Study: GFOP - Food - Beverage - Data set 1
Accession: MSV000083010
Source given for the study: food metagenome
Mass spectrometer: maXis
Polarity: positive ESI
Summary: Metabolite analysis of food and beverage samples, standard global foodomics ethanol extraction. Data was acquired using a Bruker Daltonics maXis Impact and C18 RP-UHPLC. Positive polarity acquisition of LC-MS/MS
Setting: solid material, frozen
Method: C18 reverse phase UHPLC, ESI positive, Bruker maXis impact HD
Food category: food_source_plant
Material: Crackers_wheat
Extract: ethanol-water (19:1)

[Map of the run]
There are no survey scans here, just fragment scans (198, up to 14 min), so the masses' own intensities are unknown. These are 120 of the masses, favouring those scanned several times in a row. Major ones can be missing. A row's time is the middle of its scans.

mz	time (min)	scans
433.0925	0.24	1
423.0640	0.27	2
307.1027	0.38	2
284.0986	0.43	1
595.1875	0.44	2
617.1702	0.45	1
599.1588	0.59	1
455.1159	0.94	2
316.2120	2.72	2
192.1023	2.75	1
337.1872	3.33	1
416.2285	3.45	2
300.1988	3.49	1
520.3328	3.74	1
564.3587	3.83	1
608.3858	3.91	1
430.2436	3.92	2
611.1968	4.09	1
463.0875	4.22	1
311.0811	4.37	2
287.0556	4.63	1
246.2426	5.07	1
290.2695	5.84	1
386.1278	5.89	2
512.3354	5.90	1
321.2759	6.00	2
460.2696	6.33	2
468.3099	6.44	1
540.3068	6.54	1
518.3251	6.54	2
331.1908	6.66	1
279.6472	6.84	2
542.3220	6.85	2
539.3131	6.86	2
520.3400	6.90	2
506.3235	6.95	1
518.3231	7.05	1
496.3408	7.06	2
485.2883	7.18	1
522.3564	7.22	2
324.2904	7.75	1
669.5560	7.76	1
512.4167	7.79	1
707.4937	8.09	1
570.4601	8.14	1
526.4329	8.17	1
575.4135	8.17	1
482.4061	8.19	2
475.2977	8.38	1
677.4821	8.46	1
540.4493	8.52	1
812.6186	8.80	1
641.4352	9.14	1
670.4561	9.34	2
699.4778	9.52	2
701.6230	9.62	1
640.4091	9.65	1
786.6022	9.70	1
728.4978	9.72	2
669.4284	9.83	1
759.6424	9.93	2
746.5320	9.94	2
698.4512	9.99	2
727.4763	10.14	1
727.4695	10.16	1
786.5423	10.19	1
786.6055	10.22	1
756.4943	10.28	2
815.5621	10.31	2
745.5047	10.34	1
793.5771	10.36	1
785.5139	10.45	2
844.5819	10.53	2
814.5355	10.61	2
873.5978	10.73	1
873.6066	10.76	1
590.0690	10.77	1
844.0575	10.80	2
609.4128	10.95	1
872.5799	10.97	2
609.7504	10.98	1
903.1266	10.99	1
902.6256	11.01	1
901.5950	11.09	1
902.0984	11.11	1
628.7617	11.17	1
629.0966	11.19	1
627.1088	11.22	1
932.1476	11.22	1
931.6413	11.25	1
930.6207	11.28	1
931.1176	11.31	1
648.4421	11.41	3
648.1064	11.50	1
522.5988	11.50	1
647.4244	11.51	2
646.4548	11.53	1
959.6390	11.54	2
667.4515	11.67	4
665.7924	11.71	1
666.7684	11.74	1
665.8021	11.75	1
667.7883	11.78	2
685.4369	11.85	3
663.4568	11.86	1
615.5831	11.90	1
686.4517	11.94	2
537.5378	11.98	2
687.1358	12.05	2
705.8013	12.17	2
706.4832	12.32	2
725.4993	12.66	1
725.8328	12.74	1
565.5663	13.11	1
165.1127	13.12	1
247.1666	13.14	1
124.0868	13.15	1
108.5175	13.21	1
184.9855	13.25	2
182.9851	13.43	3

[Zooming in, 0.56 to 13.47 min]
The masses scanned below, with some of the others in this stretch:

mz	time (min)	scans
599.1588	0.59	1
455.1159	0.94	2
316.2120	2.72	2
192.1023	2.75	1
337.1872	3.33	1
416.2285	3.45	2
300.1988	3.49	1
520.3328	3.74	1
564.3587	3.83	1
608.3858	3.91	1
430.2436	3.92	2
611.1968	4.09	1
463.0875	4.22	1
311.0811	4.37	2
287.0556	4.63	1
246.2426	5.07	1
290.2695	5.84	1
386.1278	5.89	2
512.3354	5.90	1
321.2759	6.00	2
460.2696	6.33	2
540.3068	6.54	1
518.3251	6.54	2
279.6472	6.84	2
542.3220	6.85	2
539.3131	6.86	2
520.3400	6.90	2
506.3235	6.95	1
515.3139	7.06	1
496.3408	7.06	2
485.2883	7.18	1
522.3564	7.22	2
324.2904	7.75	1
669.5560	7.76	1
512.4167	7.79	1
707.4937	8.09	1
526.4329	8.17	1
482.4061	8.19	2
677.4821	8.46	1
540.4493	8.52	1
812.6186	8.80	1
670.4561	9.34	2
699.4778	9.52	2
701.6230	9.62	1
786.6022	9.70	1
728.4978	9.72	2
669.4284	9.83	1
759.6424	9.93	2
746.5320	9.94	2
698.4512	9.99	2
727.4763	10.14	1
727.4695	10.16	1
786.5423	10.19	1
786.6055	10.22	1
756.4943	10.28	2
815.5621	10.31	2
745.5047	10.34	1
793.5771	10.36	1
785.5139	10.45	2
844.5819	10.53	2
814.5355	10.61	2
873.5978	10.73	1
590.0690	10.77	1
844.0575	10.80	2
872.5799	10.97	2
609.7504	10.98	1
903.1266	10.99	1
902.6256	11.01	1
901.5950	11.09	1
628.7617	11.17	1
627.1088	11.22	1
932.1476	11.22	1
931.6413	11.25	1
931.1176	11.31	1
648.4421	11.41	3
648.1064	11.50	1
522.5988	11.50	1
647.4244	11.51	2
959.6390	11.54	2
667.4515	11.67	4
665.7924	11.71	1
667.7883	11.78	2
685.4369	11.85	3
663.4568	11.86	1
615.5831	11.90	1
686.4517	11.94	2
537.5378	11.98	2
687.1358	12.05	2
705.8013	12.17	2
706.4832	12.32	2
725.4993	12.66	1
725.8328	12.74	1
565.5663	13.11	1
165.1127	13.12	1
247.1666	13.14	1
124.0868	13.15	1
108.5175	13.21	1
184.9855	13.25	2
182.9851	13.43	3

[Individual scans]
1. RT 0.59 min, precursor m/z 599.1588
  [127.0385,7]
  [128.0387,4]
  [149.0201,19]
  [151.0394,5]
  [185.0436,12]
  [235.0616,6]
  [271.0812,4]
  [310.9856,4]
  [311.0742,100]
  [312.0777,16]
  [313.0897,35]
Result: The ion is C24H32NaO16+.
Peaks: 127.0385 C6H7O3+; 149.0201 C6H6NaO3+; 151.0394 C8H7O3+; 185.0436 C8H9O5+; 311.0742 C12H16NaO8+; 313.0897 C12H18NaO8+

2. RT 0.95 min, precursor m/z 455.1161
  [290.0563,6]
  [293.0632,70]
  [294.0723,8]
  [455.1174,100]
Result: C18H24NaO12+; most likely C18H24O12 as [M+Na]+. No structure assigned.
Structure candidates for C18H24O12 [M+Na]+, most likely first: Griselinoside, COC(=O)C1=COC(OC2OC(CO)C(O)C(O)C2O)C2C(C(=O)OC)CC(=O)C12 31%; Asperulosidic acid, CC(=O)OCC1=CC(O)C2C(C(=O)O)=COC(OC3OC(CO)C(O)C(O)C3O)C12 6%; other 63%
Peaks: 293.0632 C12H14NaO7+; 455.1174 precursor

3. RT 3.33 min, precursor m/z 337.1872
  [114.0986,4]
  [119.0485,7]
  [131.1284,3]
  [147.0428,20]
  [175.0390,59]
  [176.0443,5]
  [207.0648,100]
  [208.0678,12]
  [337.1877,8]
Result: Tentatively Sinapoylagmatine, COc1cc(C=CC(=O)NCCCCN=C(N)N)cc(OC)c1O (C16H24N4O4, [M+H]+). Likely class: Cinnamic acids and derivatives.
Structure candidates for C16H24N4O4 [M+H]+, most likely first: Sinapoylagmatine, COc1cc(C=CC(=O)NCCCCN=C(N)N)cc(OC)c1O 66%; other 34%
Peaks: 119.0485 C8H7O+; 147.0428 C7H5N3O+•; 175.0390 C10H7O3+; 207.0648 C11H11O4+; 337.1877 precursor

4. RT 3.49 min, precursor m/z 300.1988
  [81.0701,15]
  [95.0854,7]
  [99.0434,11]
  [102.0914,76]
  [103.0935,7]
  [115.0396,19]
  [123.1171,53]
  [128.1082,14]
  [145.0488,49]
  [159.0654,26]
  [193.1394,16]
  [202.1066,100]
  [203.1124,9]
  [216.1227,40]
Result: Reads as magnesium adduct ion (MgC12H31NO4Na+).

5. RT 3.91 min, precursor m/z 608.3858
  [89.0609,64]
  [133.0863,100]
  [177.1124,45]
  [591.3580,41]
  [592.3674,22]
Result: [M+NH4]+ of C26H54O14, probably HO-PEG13-OH, OCCOCCOCCOCCOCCOCCOCCOCCOCCOCCOCCOCCOCCO. Likely class: Organooxygen compounds.
Structure candidates for C26H54O14 [M+NH4]+, most likely first: HO-PEG13-OH, OCCOCCOCCOCCOCCOCCOCCOCCOCCOCCOCCOCCOCCO 75%; other 25%
Peaks: 133.0863 C6H13O3+ (piece *CCOCCOCCO); 177.1124 C8H17O4+ (piece *CCOCCOCCOCCO); 591.3580 C26H55O14+ (loss of NH3)

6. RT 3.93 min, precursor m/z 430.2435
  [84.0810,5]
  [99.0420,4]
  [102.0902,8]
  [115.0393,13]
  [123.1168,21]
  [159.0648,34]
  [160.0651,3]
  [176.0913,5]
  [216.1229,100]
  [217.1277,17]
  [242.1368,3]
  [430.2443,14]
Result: [M+H]+ of C21H35NO8, probably COC(=O)CCC(=O)OCCN1C(C)(C)CC(OC(=O)CCC(=O)OC)CC1(C)C. Likely class: Carboxylic acids and derivatives.
Structure candidates for C21H35NO8 [M+H]+, most likely first: COC(=O)CCC(=O)OCCN1C(C)(C)CC(OC(=O)CCC(=O)OC)CC1(C)C 78%; other 22%
Peaks: 84.0810 C5H10N+ tetrahydropyridinium (piperidine type); 115.0393 C5H7O3+ (piece *C(=O)CCC(=O)OC); 123.1168 C9H15+; 159.0648 C7H11O4+ (piece *CCOC(=O)CCC(=O)OC); 176.0913 C7H14NO4+; 216.1229 C10H18NO4+; 430.2443 precursor

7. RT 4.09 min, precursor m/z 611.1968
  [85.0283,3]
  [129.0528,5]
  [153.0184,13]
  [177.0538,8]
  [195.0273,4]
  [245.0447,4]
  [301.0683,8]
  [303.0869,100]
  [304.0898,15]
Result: Tentatively Hesperidin, COc1ccc(C2CC(=O)c3c(O)cc(OC4OC(COC5OC(C)C(O)C(O)C5O)C(O)C(O)C4O)cc3O2)cc1O or a related isomer (C28H34O15, [M+H]+). Likely class: Flavonoids.
Peaks: 153.0184 C7H5O4+; 177.0538 C10H9O3+; 303.0869 C16H15O6+

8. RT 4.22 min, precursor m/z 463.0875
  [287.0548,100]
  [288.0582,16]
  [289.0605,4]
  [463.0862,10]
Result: The ion is C21H19O12+. Likely class: Flavonoids.
Structure candidates, most likely first: O=C(O)C1OC(Oc2cc3c(O)cc(O)cc3[o+]c2-c2ccc(O)c(O)c2)C(O)C(O)C1O as [M]+ 9%; O=C(O)C1OC(Oc2cc(O)c3cc(O)c(-c4ccc(O)c(O)c4)[o+]c3c2)C(O)C(O)C1O as [M]+ 5%; Luteolin 7-glucuronide, O=C(O)C1OC(Oc2cc(O)c3c(=O)cc(-c4ccc(O)c(O)c4)oc3c2)C(O)C(O)C1O as [M+H]+ 4%; other 82%
Peaks: 287.0548 C15H11O6+; 463.0862 precursor

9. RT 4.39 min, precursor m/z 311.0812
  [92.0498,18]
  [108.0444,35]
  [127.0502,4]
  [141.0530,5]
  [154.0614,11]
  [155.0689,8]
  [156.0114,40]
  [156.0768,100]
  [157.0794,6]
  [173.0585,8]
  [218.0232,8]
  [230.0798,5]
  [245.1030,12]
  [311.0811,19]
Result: [M+H]+ of C12H14N4O4S, probably Sulfadimethoxine, COc1cc(NS(=O)(=O)c2ccc(N)cc2)nc(OC)n1. Likely class: Benzene and substituted derivatives.
Structure candidates for C12H14N4O4S [M+H]+, most likely first: Sulfadimethoxine, COc1cc(NS(=O)(=O)c2ccc(N)cc2)nc(OC)n1 79%; sulphamoprine, COc1cc(OC)nc(NS(=O)(=O)c2ccc(N)cc2)n1 9%; Sulfadoxine, COc1ncnc(NS(=O)(=O)c2ccc(N)cc2)c1OC 5%; other 7%
Peaks: 92.0498 C6H6N+ (piece *c1ccc(N)cc1); 108.0444 C6H6NO+; 154.0614 C6H8N3O2+ (piece *Nc1cc(OC)nc(OC)n1); 156.0114 C6H6NO2S+ (piece *S(=O)(=O)c1ccc(N)cc1); 156.0768 C6H10N3O2+ (piece *Nc1cc(OC)nc(OC)n1); 218.0232 C6H8N3O4S+ (piece *S(=O)(=O)Nc1cc(OC)nc(OC)n1); 245.1030 C12H13N4O2+ (loss of H2O2S); 311.0811 precursor

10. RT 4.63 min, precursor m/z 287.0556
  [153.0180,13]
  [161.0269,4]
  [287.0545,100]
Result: The ion is C15H11O6+.
Peaks: 153.0180 C7H5O4+; 287.0545 precursor

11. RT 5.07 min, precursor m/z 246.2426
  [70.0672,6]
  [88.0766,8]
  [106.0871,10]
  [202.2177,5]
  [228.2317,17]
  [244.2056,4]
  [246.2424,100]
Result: The ion is C14H32NO2+. A better scan would help confirm this.
Peaks: 228.2317 C14H30NO+ (loss of H2O); 246.2424 precursor

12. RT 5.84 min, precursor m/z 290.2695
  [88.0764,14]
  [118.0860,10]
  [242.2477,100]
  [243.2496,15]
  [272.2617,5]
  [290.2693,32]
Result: C16H36NO3+; most likely C16H35NO3 as [M+H]+. No structure assigned. Likely class: Organonitrogen compounds.
Structure candidates for C16H35NO3 [M+H]+, most likely first: N,N-bis(2-hydroxyethyl)dodecan-1-amine oxide, CCCCCCCCCCCC[N+]([O-])(CCO)CCO 46%; other 54%
Peaks: 88.0764 C4H10NO+; 118.0860 C5H12NO2+; 242.2477 C15H32NO+ (loss of CH4O2); 290.2693 precursor

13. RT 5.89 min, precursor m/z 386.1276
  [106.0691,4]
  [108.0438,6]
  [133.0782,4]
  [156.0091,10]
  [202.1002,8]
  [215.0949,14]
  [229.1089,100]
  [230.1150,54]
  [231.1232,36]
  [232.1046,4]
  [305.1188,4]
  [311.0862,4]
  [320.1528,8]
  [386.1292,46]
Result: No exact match. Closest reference: Sulfapyrazole, Cc1cc(NS(=O)(=O)c2ccc(N)cc2)n(-c2ccccc2)n1 ([M+H]+ 329.1067), shifted by +57.0215 (+C2H3NO). (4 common, 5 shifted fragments) Likely C18H19N5O3S, observed as [M+H]+. The link is tentative.
Peaks: 106.0691 C4H12NS+; 108.0438 C6H6NO+; 215.0949 C13H13NO2+•; 229.1089 C12H13N4O+; 230.1150 C12H14N4O+•; 231.1232 C12H15N4O+; 386.1292 precursor

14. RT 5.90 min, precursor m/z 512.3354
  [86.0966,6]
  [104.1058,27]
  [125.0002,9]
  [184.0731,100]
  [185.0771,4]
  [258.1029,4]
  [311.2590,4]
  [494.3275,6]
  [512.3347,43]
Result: Tentatively the lipid LPC 16:0;O (C24H50NO8P, [M+H]+).
Peaks: 86.0966 C5H12N+; 125.0002 C2H6O4P+; 184.0731 C5H15NO4P+; 311.2590 C19H35O3+; 512.3347 precursor

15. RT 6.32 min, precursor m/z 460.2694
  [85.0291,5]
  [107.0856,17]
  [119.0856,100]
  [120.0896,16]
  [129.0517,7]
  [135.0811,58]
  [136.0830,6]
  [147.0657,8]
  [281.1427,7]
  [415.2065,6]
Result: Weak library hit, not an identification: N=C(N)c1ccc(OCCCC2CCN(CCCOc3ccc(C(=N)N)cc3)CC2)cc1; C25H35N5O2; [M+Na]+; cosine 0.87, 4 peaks. Formula: undetermined. Small ions: 135.0811 C9H11O+, 119.0856 C9H11+, 107.0856 C8H11+.

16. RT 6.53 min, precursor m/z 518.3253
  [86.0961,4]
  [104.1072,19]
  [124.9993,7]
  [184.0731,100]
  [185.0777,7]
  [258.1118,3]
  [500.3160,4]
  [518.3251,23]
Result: Level 3: LPC 18:3 | C26H48NO7P | [M+H]+.
Peaks: 104.1072 C5H14NO+; 124.9993 C2H6O4P+; 184.0731 C5H15NO4P+; 518.3251 precursor

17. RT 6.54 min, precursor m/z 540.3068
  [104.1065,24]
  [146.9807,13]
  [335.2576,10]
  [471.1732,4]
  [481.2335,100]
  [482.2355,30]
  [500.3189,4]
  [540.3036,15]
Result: Comes out with scan 16, and together they fit one molecule, C26H48NO7P, as [M+H]+ there and [M+Na]+ here. That would make the ion C26H48NNaO7P+.
Peaks: 104.1065 C5H14NO+; 335.2576 C21H35O3+; 481.2335 C23H39NaO7P+ (loss of C3H9N); 540.3036 precursor

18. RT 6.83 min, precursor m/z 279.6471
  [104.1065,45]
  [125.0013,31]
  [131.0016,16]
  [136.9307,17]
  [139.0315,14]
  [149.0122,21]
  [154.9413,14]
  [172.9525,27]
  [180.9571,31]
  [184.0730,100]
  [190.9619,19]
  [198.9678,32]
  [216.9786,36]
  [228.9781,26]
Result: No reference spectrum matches. Formula: undetermined.

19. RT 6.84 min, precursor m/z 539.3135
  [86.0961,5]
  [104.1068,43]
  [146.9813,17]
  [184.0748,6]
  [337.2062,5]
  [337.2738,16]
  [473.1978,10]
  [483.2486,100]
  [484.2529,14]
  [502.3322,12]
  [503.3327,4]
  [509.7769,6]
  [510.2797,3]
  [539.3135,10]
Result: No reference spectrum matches. Formula: undetermined. Losses from the precursor: C4H8 to 483.2486. Small ions: 104.1068 C5H14NO+, 86.0961 C5H12N+.

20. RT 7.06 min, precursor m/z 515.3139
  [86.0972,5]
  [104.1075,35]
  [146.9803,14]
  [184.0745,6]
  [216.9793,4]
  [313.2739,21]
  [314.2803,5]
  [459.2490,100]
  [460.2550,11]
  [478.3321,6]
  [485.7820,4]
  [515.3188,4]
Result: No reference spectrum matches. Formula: undetermined. Losses from the precursor: C4H8 to 459.2490. Small ions: 104.1075 C5H14NO+.

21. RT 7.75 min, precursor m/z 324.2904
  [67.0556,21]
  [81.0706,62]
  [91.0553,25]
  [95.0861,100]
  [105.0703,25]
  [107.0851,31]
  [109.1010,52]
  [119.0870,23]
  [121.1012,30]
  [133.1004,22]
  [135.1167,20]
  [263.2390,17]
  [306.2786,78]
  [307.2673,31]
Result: The ion is C20H38NO2+.
Peaks: 81.0706 C6H9+; 95.0861 C7H11+; 105.0703 C8H9+; 107.0851 C8H11+; 109.1010 C8H13+; 121.1012 C9H13+; 133.1004 C10H13+; 135.1167 C10H15+; 306.2786 C20H36NO+ (loss of H2O)

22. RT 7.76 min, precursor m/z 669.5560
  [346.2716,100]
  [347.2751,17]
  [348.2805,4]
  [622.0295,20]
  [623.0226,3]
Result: Best ion formula, uncertain: C40H74N2NaO4+.
Peaks: 346.2716 C20H37NNaO2+

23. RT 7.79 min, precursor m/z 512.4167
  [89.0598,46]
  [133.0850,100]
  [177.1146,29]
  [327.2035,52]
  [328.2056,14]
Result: The ion is C26H58NO8+. Likely class: Organooxygen compounds. A better scan would help confirm this.
Peaks: 89.0598 C4H9O2+; 133.0850 C6H13O3+; 177.1146 C11H15NO+•

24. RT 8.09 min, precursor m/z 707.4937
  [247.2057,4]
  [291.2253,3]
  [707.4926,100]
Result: C35H72NaO12+; most likely C35H72O12 as [M+Na]+. No structure assigned. Likely class: Organooxygen compounds. Another ion of the same compound would help confirm this.
Peaks: 247.2057 C17H27O+; 707.4926 precursor

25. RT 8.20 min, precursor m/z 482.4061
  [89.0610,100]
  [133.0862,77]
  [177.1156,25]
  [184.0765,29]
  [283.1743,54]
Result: Best ion formula, uncertain: C25H56NO7+.
Peaks: 177.1156 C11H15NO+•; 283.1743 C12H27O7+

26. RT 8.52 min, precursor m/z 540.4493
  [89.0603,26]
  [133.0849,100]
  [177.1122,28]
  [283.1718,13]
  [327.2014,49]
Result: Best ion formula, uncertain: C28H62NO8+.

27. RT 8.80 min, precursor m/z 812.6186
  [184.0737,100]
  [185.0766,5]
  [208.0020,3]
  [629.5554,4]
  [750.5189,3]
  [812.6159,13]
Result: PC 38:3, C46H86NO8P, [M+H]+; phosphatidylcholine by its class-specific fragments.
Peaks: 184.0737 C5H15NO4P+; 812.6159 precursor

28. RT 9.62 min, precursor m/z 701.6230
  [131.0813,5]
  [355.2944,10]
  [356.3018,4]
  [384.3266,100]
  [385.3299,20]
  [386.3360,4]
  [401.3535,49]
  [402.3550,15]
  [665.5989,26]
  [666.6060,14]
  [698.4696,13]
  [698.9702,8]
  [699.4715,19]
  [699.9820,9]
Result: Best ion formula, uncertain: C44H81N2O4+. Likely class: Fatty Acyls.
Structure candidates for C44H80N2O4 [M+H]+, most likely first: CCCCCCC(O)CCCCCCCCCCC(=O)NCc1cccc(CNC(=O)CCCCCCCCCCC(O)CCCCCC)c1 28%; CCCCCCC(O)CCCCCCCCCCC(=O)NCc1ccc(CNC(=O)CCCCCCCCCCC(O)CCCCCC)cc1 17%; CCCCCCCC(O)CCCCCCCCCC(=O)NCc1cccc(CNC(=O)CCCCCCCCCC(O)CCCCCCC)c1 3%; other 52%
Peaks: 131.0813 C5H11N2O2+; 355.2944 C20H39N2O3+; 384.3266 C26H42NO+; 401.3535 C26H45N2O+; 665.5989 C44H77N2O2+ (loss of 2 H2O); 666.6060 C44H78N2O2+•

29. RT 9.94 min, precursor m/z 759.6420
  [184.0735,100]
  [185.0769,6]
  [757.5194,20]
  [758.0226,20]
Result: Level 3: SM 38:1;O2 | C43H87N2O6P | [M+H]+.
Peaks: 184.0735 C5H15NO4P+

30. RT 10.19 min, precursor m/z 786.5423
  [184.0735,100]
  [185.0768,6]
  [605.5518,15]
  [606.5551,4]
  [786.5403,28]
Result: The ion is C44H78NNaO7P+. Likely class: Glycerophospholipids. Another ion of the same compound would help confirm this.
Peaks: 605.5518 C39H73O4+; 786.5403 precursor

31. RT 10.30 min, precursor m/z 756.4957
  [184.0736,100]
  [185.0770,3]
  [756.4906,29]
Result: Tentatively the lipid PC 36:8 (C44H72NO8P, [M+H-H2O]+). A better scan would help confirm this.
Peaks: 184.0736 C5H15NO4P+; 756.4906 precursor

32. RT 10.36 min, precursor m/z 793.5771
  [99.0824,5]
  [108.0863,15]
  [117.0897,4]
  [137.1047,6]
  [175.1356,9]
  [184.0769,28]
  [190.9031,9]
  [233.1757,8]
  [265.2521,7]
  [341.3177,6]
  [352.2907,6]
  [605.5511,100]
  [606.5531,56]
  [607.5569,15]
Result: Best ion formula, uncertain: C44H83NaO8P+. Another ion of the same compound would help confirm this.
Peaks: 233.1757 C12H25O4+; 265.2521 C18H33O+; 605.5511 C39H73O4+

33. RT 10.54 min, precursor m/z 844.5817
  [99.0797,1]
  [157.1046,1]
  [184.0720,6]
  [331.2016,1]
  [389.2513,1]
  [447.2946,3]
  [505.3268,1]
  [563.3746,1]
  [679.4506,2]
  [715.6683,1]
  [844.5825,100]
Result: Best ion formula, uncertain: C49H83NO8P+. A better scan would help confirm this.
Peaks: 99.0797 C6H11O+; 331.2016 C17H32O4P+; 505.3268 C26H50O7P+; 563.3746 C36H51O5+; 844.5825 precursor

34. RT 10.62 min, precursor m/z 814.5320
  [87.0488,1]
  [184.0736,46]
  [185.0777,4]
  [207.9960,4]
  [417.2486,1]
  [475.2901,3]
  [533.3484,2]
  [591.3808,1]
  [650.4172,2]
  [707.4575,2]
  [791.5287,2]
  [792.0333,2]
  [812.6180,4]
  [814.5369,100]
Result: Best ion formula, uncertain: C45H78NNaO8P+. Another ion of the same compound would help confirm this.

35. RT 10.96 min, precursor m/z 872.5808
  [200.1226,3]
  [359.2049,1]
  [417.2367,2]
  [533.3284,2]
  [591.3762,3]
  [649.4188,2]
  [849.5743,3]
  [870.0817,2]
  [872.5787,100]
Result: Best ion formula, uncertain: C50H83NO9P+. A better scan would help confirm this.

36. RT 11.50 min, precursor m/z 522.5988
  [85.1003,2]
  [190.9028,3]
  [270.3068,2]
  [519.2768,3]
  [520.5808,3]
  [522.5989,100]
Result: Best ion formula, uncertain: C36H76N+.

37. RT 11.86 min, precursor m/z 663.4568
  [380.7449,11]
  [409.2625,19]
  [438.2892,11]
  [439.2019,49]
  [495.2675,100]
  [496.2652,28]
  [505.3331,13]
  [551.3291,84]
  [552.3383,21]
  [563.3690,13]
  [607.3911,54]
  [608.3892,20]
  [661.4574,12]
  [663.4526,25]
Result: Formula C42H63O4P, ion [M+H]+. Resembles Tris(2,4-di-tert-butylphenyl)phosphate (CC(C)(C)c1ccc(OP(=O)(Oc2ccc(C(C)(C)C)cc2C(C)(C)C)Oc2ccc(C(C)(C)C)cc2C(C)(C)C)c(C(C)(C)C)c1) but not peak for peak; possibly an isomer. (Organic acids and derivatives > Organic phosphoric acids and derivatives).
Peaks: 439.2019 C26H32O4P+; 495.2675 C30H40O4P+; 551.3291 C34H48O4P+; 552.3383 C34H49O4P+•; 607.3911 C38H56O4P+ (loss of C4H8); 663.4526 precursor

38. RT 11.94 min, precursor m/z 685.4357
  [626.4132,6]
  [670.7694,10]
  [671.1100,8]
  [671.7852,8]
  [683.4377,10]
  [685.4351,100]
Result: Elutes with scan 37, and the two masses fit one molecule, C42H63O4P, as [M+H]+ there and [M+Na]+ here. So this ion is probably C42H63NaO4P+.

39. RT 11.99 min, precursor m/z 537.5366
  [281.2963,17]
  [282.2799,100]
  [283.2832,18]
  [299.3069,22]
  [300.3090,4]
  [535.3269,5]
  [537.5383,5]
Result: Tentatively N-[2-(hexadecanoylamino)ethyl]hexadecanamide, CCCCCCCCCCCCCCCC(=O)NCCNC(=O)CCCCCCCCCCCCCCC or a related isomer (C34H68N2O2, [M+H]+). Likely class: Fatty Acyls.
Peaks: 281.2963 C18H37N2+; 282.2799 C18H36NO+; 299.3069 C18H39N2O+; 537.5383 precursor

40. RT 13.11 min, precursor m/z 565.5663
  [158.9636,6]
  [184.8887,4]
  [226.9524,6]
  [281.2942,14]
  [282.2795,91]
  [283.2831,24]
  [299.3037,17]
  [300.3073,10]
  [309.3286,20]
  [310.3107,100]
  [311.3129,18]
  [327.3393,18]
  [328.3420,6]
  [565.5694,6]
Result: Best ion formula, uncertain: C36H73N2O2+. A better scan would help confirm this.
Structure candidates for C36H72N2O2 [M+H]+, most likely first: N-[2-(hexadecanoylamino)ethyl]octadecanamide, CCCCCCCCCCCCCCCCCC(=O)NCCNC(=O)CCCCCCCCCCCCCCC 19%; N-[4-(hexadecanoylamino)butyl]hexadecanamide, CCCCCCCCCCCCCCCC(=O)NCCCCNC(=O)CCCCCCCCCCCCCCC 11%; other 70%
Peaks: 281.2942 C18H37N2+; 282.2795 C18H36NO+; 310.3107 C20H40NO+; 565.5694 precursor

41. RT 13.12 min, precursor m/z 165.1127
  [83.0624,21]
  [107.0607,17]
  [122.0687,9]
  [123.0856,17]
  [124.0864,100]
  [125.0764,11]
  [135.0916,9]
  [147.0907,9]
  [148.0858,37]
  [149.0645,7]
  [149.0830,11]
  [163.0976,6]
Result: Best ion formula, uncertain: C8H13N4+. Another ion of the same compound would help confirm this.
Peaks: 107.0607 C6H7N2+ (loss of C2H6N2); 124.0864 C6H10N3+ (loss of C2H3N); 149.0830 C7H9N4+ (loss of CH4)

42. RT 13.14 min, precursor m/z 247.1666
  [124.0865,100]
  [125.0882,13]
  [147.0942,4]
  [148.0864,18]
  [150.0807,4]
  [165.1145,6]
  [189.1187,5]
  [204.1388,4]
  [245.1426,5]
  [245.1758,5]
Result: Best ion formula, uncertain: C12H19N6+. This spectrum alone may not be enough to confirm it.
Peaks: 124.0865 C6H10N3+; 148.0864 C8H10N3+ (loss of C4H9N3)

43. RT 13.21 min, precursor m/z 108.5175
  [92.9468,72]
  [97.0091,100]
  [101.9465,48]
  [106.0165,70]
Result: Likely inorganic or metal-containing ion. A better scan would help confirm this.

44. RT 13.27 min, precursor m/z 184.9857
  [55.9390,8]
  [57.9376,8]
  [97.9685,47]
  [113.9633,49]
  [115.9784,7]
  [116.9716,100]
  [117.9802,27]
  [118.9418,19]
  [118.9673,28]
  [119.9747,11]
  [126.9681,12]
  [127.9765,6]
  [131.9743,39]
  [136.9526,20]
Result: Likely inorganic or metal-containing ion. A better scan would help confirm this.

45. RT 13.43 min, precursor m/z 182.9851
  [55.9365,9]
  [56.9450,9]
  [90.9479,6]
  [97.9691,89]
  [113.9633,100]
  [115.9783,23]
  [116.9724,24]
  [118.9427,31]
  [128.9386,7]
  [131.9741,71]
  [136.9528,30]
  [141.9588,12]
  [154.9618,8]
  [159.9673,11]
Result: Likely inorganic or metal-containing ion.

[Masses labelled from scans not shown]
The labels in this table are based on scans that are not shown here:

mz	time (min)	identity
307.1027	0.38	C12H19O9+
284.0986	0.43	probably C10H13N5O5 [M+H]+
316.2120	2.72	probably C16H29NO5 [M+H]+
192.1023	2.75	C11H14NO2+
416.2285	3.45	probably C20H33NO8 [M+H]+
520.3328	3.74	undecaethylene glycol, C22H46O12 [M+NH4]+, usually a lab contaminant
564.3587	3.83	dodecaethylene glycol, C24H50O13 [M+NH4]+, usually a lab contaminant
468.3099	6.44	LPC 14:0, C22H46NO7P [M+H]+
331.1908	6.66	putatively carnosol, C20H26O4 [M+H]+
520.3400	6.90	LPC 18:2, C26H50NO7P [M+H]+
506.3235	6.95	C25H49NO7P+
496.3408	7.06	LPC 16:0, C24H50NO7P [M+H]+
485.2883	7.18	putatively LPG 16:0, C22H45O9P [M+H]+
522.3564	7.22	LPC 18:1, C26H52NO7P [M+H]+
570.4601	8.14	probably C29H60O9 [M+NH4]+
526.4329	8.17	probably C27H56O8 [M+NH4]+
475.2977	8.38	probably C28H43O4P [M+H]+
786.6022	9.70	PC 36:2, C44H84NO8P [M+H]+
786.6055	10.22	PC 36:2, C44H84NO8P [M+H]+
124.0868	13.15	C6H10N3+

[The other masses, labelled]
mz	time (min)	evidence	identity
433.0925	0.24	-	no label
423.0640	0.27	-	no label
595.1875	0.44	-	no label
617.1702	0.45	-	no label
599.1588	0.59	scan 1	C24H32NaO16+
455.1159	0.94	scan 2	probably C18H24O12 [M+Na]+
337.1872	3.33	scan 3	tentatively Sinapoylagmatine, C16H24N4O4 [M+H]+
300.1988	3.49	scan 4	probably a magnesium adduct ion
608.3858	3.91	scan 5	likely HO-PEG13-OH, C26H54O14 [M+NH4]+, usually a lab contaminant
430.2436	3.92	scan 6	likely COC(=O)CCC(=O)OCCN1C(C)(C)CC(OC(=O)CCC(=O)OC)CC1(C)C, C21H35NO8 [M+H]+, usually a lab contaminant
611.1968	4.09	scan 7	tentatively Hesperidin or an isomer, C28H34O15 [M+H]+
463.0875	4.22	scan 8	C21H19O12+
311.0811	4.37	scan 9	likely Sulfadimethoxine, C12H14N4O4S [M+H]+, often an added standard
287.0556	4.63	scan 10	C15H11O6+
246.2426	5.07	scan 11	probably C14H32NO2+
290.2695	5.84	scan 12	probably C16H35NO3 [M+H]+
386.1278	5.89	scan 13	probably C18H19N5O3S [M+H]+
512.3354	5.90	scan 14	tentatively LPC 16:0;O, C24H50NO8P [M+H]+
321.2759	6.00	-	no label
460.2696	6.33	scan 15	no label
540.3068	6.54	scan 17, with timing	probably [M+Na]+ of the molecule that gives 518.3251 (LPC 18:3)
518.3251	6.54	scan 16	LPC 18:3, C26H48NO7P [M+H]+
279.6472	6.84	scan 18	no label
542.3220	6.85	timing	probably [M+Na]+ of the molecule that gives 520.3400 (LPC 18:2)
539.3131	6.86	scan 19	no label
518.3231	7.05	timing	probably [M+Na]+ of the molecule that gives 496.3408 (LPC 16:0)
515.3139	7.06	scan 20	no label
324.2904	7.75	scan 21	C20H38NO2+
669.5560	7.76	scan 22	tentatively C40H74N2NaO4+
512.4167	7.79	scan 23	probably C26H58NO8+
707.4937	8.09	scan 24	probably C35H72O12 [M+Na]+
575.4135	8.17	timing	probably [M+Na]+ of the molecule that gives 570.4601 (C29H60O9)
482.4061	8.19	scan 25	tentatively C25H56NO7+
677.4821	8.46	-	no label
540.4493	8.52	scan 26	tentatively C28H62NO8+
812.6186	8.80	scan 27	PC 38:3, C46H86NO8P [M+H]+
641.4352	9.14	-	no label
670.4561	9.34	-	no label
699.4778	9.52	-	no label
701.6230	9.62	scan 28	tentatively C44H81N2O4+
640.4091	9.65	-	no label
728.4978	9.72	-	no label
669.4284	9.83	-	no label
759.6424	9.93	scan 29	SM 38:1;O2, C43H87N2O6P [M+H]+
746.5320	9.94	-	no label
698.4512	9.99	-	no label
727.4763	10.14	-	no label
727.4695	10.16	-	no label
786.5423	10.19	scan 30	probably C44H78NNaO7P+
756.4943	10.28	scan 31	tentatively PC 36:8, C44H72NO8P [M+H-H2O]+
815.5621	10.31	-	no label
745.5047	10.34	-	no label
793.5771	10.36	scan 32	tentatively C44H83NaO8P+
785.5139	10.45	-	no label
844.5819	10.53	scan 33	tentatively C49H83NO8P+
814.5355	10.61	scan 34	tentatively C45H78NNaO8P+
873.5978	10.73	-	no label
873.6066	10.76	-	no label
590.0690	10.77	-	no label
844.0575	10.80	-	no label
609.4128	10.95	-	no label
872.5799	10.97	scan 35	tentatively C50H83NO9P+
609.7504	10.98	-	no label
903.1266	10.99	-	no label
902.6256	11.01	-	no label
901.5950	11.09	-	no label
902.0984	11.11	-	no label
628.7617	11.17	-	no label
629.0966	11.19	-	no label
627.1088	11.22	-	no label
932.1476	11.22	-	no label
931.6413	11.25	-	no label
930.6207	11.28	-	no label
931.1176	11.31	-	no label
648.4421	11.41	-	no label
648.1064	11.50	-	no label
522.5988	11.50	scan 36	tentatively C36H76N+
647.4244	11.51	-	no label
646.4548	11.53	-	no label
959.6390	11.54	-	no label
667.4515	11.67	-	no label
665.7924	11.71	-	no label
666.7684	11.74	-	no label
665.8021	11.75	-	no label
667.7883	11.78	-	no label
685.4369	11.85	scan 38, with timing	probably [M+Na]+ of the molecule that gives 663.4568 (tentatively Tris(2,4-di-tert-butylphenyl)phosphate or an isomer), usually a lab contaminant
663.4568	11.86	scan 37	tentatively Tris(2,4-di-tert-butylphenyl)phosphate or an isomer, C42H63O4P [M+H]+, usually a lab contaminant
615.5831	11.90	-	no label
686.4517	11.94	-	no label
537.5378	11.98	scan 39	tentatively N-[2-(hexadecanoylamino)ethyl]hexadecanamide or an isomer, C34H68N2O2 [M+H]+, usually a lab contaminant
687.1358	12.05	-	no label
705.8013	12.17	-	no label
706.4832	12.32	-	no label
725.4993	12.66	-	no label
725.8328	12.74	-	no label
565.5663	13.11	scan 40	tentatively C36H73N2O2+
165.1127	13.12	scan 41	tentatively C8H13N4+
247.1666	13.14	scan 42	tentatively C12H19N6+
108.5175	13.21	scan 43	probably an inorganic or metal-containing ion
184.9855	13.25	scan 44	probably an inorganic or metal-containing ion
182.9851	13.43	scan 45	probably an inorganic or metal-containing ion

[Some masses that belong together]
- At 6.54 min, 2 masses probably come from one molecule, LPC 18:3 (C26H48NO7P): 518.3251 [M+H]+ and 540.3068 [M+Na]+.
- At 6.90 min, 2 masses probably come from one molecule, LPC 18:2 (C26H50NO7P): 520.3400 [M+H]+ and 542.3220 [M+Na]+.
- At 7.06 min, 2 masses probably come from one molecule, LPC 16:0 (C24H50NO7P): 496.3408 [M+H]+ and 518.3231 [M+Na]+.
- At 8.14 min, 2 masses probably come from one molecule, C29H60O9: 570.4601 [M+NH4]+ and 575.4135 [M+Na]+.
- At 11.86 min, 2 masses probably come from one molecule, tentatively Tris(2,4-di-tert-butylphenyl)phosphate or an isomer (C42H63O4P), usually a lab contaminant: 663.4568 [M+H]+ and 685.4369 [M+Na]+.